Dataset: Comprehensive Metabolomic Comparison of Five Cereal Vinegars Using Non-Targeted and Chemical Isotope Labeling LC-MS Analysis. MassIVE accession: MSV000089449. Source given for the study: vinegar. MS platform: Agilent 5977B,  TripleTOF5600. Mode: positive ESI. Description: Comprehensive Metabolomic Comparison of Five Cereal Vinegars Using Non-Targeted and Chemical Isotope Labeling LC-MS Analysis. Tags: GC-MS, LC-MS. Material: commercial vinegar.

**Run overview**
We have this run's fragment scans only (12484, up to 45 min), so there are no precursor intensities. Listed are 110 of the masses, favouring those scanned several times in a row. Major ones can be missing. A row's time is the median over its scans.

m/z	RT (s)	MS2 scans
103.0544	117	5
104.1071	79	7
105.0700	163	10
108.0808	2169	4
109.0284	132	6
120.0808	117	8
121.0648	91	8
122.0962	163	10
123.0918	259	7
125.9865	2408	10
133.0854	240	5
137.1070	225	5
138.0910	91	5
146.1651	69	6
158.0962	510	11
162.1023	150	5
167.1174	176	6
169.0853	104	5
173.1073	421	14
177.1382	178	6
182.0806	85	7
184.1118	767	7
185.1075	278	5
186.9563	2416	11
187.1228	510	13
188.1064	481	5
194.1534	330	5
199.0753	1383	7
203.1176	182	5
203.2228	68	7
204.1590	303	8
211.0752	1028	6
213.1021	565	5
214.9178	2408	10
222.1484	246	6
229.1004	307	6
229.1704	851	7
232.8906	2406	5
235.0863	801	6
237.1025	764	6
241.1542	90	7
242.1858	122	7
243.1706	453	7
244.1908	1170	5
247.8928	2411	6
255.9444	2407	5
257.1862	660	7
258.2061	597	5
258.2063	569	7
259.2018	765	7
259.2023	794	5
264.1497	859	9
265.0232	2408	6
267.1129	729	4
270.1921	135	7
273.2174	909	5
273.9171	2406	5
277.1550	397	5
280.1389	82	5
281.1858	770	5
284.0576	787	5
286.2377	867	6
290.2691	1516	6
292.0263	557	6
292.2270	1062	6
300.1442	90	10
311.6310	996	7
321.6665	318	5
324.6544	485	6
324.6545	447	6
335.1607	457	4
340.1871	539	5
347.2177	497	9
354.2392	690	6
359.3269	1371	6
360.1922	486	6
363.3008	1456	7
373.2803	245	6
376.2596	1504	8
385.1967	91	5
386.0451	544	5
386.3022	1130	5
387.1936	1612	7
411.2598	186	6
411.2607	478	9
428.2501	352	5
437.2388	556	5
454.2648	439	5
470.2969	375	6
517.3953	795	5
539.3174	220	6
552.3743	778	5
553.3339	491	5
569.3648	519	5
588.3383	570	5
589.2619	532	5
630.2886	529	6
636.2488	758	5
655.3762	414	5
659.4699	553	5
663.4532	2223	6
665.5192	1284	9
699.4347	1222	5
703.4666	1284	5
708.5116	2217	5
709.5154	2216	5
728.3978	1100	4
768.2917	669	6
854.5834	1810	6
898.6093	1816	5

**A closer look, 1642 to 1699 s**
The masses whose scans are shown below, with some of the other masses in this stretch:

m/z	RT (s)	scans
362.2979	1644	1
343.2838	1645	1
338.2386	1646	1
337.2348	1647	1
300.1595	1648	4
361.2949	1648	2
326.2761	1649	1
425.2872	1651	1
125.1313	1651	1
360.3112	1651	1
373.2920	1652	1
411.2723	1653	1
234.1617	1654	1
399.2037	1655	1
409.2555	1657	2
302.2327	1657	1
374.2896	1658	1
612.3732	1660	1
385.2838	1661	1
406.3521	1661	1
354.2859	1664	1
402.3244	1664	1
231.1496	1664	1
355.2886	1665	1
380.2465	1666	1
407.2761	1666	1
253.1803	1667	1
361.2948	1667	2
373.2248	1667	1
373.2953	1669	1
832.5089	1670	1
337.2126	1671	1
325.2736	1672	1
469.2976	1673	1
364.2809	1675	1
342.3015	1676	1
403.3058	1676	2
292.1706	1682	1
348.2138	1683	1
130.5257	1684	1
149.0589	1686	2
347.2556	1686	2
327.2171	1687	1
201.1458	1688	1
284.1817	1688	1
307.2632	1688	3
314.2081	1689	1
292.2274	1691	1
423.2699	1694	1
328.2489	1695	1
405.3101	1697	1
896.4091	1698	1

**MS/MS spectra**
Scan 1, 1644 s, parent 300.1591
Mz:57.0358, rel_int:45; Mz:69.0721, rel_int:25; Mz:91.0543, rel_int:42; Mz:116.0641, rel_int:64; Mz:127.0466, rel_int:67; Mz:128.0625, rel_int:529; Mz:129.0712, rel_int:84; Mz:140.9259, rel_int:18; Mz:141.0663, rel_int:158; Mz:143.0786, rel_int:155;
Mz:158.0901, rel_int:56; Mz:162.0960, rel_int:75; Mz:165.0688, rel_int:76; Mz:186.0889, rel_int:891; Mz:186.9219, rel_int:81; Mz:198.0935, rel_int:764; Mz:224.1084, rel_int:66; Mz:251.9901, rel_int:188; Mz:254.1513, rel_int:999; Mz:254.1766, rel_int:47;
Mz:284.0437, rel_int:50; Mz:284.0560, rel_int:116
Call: Ion formula probably C18H22NO3+. A better scan would help confirm this. Some main peaks are unassigned, so the spectrum may be mixed.

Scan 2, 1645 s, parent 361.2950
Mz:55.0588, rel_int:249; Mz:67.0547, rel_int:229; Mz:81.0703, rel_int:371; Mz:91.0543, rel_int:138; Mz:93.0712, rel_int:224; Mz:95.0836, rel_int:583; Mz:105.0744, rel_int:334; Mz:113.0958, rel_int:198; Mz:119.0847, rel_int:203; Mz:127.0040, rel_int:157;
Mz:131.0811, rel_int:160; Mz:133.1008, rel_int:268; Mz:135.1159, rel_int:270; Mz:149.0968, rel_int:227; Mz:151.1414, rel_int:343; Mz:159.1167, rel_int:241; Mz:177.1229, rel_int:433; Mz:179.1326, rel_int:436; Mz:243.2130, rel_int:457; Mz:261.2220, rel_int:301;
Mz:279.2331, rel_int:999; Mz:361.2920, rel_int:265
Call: Ion formula probably C20H41O5+. A better scan would help confirm this.

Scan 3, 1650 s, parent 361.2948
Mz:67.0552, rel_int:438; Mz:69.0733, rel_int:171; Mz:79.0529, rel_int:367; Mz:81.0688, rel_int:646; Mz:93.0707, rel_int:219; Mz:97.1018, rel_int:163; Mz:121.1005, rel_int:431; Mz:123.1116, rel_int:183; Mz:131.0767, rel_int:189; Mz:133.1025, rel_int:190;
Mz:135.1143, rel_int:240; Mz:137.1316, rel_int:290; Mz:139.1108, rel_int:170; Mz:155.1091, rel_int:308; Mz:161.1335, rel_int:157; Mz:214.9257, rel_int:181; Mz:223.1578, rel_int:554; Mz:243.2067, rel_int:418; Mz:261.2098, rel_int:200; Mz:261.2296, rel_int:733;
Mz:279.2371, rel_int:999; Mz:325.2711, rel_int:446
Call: Ion formula probably C20H41O5+. A better scan would help confirm this. Some main peaks are unassigned, so the spectrum may be mixed.

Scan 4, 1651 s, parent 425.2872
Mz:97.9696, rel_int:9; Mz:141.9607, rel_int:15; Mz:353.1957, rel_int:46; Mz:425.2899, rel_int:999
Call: [M+Na]+ of C22H42O6; a weak lead is Span 40, CCCCCCCCCCCCCCCC(=O)OCC(O)C1OCC(O)C1O or something close to it. (p = 0.63).
Candidates for C22H42O6 [M+Na]+, with the chance of each: Span 40, CCCCCCCCCCCCCCCC(=O)OCC(O)C1OCC(O)C1O (0.32) | none of these (0.68)
Peak formulas, by exact mass: 353.1957 = C17H30NaO6+ (loss of C5H12) | 425.2899 = precursor

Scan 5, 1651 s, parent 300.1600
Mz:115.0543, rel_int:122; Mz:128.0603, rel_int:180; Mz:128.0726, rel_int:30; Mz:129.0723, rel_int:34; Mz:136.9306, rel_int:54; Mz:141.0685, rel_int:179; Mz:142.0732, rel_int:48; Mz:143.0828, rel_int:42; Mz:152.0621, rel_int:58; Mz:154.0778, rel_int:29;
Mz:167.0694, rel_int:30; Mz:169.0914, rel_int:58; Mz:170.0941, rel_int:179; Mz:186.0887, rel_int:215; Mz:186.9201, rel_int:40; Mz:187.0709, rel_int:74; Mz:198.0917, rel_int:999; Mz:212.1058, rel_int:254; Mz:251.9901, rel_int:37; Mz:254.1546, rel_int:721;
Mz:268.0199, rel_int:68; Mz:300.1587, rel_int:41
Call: Ion C18H22NO3+, likely [M+H]+ of C18H21NO3; structure open. (p = 0.92). Likely class: Carboxylic acids and derivatives.
Peak formulas, by exact mass: 115.0543 = C9H7+ | 198.0917 = C13H12NO+ | 212.1058 = C14H14NO+ (loss of C4H8O2) | 254.1546 = C17H20NO+ (loss of CH2O2) | 300.1587 = precursor

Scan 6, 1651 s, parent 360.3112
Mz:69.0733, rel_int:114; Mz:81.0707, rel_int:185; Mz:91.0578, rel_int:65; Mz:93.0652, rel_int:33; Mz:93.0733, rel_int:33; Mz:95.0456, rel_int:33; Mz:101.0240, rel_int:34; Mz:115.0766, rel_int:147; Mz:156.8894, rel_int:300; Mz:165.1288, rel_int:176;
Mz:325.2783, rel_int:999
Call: Low-mass fragments fit 115.0766 C6H11O2+, 81.0707 C6H9+.

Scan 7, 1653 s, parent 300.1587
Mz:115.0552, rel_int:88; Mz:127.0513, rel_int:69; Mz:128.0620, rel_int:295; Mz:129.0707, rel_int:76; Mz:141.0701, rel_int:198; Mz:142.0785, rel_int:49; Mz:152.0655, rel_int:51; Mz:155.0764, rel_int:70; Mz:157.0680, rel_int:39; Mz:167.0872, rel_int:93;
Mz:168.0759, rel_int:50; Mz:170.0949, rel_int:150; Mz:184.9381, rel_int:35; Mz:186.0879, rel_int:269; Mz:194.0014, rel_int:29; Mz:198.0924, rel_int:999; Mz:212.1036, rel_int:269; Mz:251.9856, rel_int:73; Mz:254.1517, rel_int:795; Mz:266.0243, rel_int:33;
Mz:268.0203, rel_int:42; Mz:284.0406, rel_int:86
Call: Ion C18H22NO3+, likely [M+H]+ of C18H21NO3; structure open. (p = 0.89). Likely class: Carboxylic acids and derivatives. A better scan would help confirm this.
Peak formulas, by exact mass: 115.0552 = C9H7+ | 128.0620 = C10H8+• | 129.0707 = C10H9+ | 141.0701 = C11H9+ | 198.0924 = C13H12NO+

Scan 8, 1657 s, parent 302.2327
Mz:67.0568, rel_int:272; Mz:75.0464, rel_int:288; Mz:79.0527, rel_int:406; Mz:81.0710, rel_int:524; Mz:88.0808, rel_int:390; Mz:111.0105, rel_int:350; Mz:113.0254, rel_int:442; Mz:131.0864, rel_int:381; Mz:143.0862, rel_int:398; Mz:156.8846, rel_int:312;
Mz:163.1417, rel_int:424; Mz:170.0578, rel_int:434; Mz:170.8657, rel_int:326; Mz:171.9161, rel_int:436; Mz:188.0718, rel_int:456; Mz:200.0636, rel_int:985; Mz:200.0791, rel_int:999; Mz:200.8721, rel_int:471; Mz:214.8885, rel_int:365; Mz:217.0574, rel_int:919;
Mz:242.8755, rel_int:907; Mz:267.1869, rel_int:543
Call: Low-mass fragments fit 81.0710 C6H9+.

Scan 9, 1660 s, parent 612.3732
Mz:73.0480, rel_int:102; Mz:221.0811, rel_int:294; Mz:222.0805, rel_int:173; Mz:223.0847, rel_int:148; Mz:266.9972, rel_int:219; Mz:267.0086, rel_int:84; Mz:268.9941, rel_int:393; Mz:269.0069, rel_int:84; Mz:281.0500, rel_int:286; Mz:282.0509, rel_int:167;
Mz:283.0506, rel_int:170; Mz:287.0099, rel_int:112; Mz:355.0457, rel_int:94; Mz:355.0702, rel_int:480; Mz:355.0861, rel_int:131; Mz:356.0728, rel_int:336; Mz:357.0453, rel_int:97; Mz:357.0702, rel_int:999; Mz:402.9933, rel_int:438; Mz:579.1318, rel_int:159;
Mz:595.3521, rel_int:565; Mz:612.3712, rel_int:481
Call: No annotation.

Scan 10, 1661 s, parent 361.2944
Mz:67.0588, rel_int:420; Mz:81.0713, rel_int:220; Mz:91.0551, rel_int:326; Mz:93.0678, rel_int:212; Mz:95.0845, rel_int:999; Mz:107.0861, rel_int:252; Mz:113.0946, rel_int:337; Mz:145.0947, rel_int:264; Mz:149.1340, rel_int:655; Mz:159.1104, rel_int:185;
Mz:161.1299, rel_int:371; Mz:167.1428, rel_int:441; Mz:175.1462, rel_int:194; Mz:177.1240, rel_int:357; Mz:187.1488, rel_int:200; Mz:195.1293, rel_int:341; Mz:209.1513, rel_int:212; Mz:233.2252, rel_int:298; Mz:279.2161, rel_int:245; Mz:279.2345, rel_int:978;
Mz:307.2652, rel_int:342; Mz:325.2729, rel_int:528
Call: Ion formula probably C20H41O5+. A better scan would help confirm this.

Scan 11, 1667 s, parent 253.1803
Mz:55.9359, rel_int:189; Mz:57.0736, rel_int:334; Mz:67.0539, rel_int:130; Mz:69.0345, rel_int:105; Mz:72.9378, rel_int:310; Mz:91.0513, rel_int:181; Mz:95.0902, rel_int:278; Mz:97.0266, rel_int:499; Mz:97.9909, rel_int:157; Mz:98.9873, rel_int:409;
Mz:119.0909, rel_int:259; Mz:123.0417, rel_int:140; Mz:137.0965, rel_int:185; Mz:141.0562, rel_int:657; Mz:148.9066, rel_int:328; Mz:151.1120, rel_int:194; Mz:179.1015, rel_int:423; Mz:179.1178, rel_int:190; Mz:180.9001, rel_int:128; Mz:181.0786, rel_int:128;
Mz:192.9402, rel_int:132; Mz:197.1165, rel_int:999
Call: Ion C15H25O3+, likely [M+H]+ of C15H24O3; structure open. Some main peaks are unassigned, so the spectrum may be mixed.

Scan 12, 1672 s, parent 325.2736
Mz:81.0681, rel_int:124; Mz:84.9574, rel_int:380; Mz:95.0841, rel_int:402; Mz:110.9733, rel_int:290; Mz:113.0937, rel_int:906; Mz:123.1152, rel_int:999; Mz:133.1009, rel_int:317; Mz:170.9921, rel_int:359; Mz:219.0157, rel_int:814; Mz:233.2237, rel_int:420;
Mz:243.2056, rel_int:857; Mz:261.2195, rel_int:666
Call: Ion formula probably C20H37O3+. Some main peaks are unassigned, so the spectrum may be mixed.

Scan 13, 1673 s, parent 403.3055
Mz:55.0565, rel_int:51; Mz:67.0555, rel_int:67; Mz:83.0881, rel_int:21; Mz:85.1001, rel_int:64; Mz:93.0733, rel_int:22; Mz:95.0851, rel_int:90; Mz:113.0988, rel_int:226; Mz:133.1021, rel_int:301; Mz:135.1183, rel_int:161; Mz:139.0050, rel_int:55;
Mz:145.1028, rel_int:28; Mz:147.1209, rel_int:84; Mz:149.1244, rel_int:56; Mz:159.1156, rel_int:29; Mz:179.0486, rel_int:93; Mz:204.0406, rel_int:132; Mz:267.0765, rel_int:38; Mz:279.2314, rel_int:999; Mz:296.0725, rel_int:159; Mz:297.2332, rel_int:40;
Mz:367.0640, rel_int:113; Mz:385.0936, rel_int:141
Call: Ion formula probably C22H43O6+.

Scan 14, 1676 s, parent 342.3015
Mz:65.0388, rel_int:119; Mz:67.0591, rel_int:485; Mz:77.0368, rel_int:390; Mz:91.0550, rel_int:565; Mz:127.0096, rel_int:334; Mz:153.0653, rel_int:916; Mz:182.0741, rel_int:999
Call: Low-mass fragments fit 91.0550 C7H7+, 65.0388 C5H5+. Often a marker: 91.0550 (benzyl or tropylium); isomers are possible.

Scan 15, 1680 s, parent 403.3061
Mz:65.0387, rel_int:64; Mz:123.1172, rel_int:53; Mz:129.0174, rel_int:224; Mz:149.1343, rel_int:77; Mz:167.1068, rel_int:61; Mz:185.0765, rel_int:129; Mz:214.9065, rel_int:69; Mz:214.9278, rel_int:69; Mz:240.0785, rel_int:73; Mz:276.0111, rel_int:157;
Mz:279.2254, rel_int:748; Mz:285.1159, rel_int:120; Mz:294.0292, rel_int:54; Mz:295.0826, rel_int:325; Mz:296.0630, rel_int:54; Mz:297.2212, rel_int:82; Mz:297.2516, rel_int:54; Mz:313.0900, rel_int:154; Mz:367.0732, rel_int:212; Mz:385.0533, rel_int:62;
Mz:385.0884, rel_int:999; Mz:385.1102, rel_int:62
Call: Low-mass fragments fit 123.1172 C9H15+, 65.0387 C5H5+.

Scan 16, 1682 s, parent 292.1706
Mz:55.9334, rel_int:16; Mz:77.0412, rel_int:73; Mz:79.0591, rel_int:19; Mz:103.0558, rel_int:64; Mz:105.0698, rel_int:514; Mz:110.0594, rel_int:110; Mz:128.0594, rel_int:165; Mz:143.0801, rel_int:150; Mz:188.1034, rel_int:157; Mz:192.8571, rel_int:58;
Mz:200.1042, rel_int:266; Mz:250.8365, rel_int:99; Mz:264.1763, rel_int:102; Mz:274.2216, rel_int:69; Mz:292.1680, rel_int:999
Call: Neutral losses: CO to 264.1763. Low-mass fragments fit 105.0698 C8H9+.

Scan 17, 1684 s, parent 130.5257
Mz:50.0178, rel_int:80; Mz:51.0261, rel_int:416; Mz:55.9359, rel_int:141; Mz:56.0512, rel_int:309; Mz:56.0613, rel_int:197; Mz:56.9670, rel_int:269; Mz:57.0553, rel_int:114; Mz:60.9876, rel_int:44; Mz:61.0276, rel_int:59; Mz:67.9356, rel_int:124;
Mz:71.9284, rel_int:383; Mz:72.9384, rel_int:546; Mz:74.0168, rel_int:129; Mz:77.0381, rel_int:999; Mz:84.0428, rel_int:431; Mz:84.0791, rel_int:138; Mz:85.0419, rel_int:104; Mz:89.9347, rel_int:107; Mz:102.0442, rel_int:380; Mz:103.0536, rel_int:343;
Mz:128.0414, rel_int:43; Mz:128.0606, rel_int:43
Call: Not annotated.

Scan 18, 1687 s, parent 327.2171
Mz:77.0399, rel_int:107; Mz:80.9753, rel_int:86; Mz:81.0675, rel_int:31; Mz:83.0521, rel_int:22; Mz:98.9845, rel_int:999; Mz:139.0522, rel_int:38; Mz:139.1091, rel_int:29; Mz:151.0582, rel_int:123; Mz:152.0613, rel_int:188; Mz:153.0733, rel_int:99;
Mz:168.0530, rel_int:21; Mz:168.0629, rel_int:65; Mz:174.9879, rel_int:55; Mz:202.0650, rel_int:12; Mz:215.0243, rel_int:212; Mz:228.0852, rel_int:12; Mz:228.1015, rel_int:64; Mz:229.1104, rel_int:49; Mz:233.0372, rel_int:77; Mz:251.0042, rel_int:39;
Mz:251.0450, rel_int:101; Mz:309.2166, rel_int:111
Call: Ion formula probably C18H31O5+. The call may need more than this one scan. Some main peaks are unassigned, so the spectrum may be mixed.

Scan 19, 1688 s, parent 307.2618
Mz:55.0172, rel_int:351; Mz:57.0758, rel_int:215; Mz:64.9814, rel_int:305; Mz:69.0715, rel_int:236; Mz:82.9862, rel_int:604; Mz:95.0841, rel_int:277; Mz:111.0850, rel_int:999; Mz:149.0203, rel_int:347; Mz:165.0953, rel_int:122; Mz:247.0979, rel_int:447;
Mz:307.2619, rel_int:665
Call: Composition C20H35O2+; not identified further. A better scan would help confirm this.

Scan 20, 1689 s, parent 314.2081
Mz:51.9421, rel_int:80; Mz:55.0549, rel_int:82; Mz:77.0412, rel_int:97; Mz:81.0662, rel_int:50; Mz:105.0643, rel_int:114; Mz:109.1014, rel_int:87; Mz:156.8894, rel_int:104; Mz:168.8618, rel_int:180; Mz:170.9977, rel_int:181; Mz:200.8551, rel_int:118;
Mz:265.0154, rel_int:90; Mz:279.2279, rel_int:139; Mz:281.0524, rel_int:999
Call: Composition C18H29NNaO2+; not identified further. Another ion of the same compound would help confirm this. Some main peaks are unassigned, so the spectrum may be mixed.

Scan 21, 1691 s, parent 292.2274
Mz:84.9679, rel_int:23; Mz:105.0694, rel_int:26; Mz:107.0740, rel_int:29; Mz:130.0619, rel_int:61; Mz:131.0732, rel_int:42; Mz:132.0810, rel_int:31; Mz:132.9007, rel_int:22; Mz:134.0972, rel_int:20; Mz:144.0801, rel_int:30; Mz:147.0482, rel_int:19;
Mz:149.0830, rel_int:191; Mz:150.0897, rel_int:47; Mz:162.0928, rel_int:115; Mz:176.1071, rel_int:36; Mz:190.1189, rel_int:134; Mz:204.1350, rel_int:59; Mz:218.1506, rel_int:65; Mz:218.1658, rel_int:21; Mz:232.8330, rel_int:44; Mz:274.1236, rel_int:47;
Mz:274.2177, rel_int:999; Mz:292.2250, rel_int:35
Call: Ion C18H30NO2+, likely [M+H]+ of C18H29NO2; structure open. (p = 0.91).
Peak formulas, by exact mass: 149.0830 = C9H11NO+• | 274.2177 = C18H28NO+ (loss of H2O) | 292.2250 = precursor

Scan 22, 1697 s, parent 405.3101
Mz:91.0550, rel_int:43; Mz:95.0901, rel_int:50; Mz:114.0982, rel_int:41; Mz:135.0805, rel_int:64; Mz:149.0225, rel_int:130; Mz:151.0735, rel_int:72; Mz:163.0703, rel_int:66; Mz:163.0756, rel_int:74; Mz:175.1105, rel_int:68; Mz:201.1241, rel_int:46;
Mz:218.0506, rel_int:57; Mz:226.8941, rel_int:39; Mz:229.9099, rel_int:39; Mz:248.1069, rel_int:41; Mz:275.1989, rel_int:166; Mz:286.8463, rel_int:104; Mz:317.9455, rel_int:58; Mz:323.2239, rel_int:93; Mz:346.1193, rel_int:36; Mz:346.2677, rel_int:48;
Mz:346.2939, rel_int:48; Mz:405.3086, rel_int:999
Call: Low-mass fragments fit 91.0550 C7H7+. Often a marker: 91.0550 (benzyl or tropylium); isomers are possible.

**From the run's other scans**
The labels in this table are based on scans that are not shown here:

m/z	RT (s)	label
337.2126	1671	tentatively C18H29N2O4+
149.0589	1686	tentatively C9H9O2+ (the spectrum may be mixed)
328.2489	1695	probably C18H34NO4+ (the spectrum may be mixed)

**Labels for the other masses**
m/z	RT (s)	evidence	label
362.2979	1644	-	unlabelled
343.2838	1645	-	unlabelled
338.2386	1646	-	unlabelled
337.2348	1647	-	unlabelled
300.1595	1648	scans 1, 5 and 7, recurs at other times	probably C18H21NO3 [M+H]+ (perhaps background, or a peak's tail)
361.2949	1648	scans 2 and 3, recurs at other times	tentatively C20H41O5+ (perhaps background, or a peak's tail)
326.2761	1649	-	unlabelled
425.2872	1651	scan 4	tentatively Span 40 or an isomer, C22H42O6 [M+Na]+, usually a lab contaminant
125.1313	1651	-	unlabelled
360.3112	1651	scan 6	unlabelled
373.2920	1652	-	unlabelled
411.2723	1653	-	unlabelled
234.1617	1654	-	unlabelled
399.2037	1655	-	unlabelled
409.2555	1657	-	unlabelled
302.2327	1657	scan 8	unlabelled
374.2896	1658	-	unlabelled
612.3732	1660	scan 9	unlabelled
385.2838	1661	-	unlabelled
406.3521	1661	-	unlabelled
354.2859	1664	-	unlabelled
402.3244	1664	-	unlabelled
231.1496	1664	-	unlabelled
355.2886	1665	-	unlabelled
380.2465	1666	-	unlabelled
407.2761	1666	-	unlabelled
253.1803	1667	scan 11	probably C15H24O3 [M+H]+ (the spectrum may be mixed)
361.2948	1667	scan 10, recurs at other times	tentatively C20H41O5+ (perhaps background, or a peak's tail)
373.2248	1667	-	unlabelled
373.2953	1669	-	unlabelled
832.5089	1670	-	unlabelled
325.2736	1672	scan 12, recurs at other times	tentatively C20H37O3+ (the spectrum may be mixed) (perhaps background, or a peak's tail)
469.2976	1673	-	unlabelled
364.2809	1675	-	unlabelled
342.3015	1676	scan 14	unlabelled
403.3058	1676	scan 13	tentatively C22H43O6+
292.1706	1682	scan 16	unlabelled
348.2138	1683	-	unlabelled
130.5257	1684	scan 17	unlabelled
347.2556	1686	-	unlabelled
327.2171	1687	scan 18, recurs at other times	tentatively C18H31O5+ (the spectrum may be mixed) (perhaps background, or a peak's tail)
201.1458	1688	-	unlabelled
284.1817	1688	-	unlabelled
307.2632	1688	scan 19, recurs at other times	probably C20H35O2+ (perhaps background, or a peak's tail)
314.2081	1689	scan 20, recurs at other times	probably C18H29NNaO2+ (the spectrum may be mixed) (perhaps background, or a peak's tail)
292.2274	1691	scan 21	probably C18H29NO2 [M+H]+
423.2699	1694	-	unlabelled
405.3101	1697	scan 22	unlabelled
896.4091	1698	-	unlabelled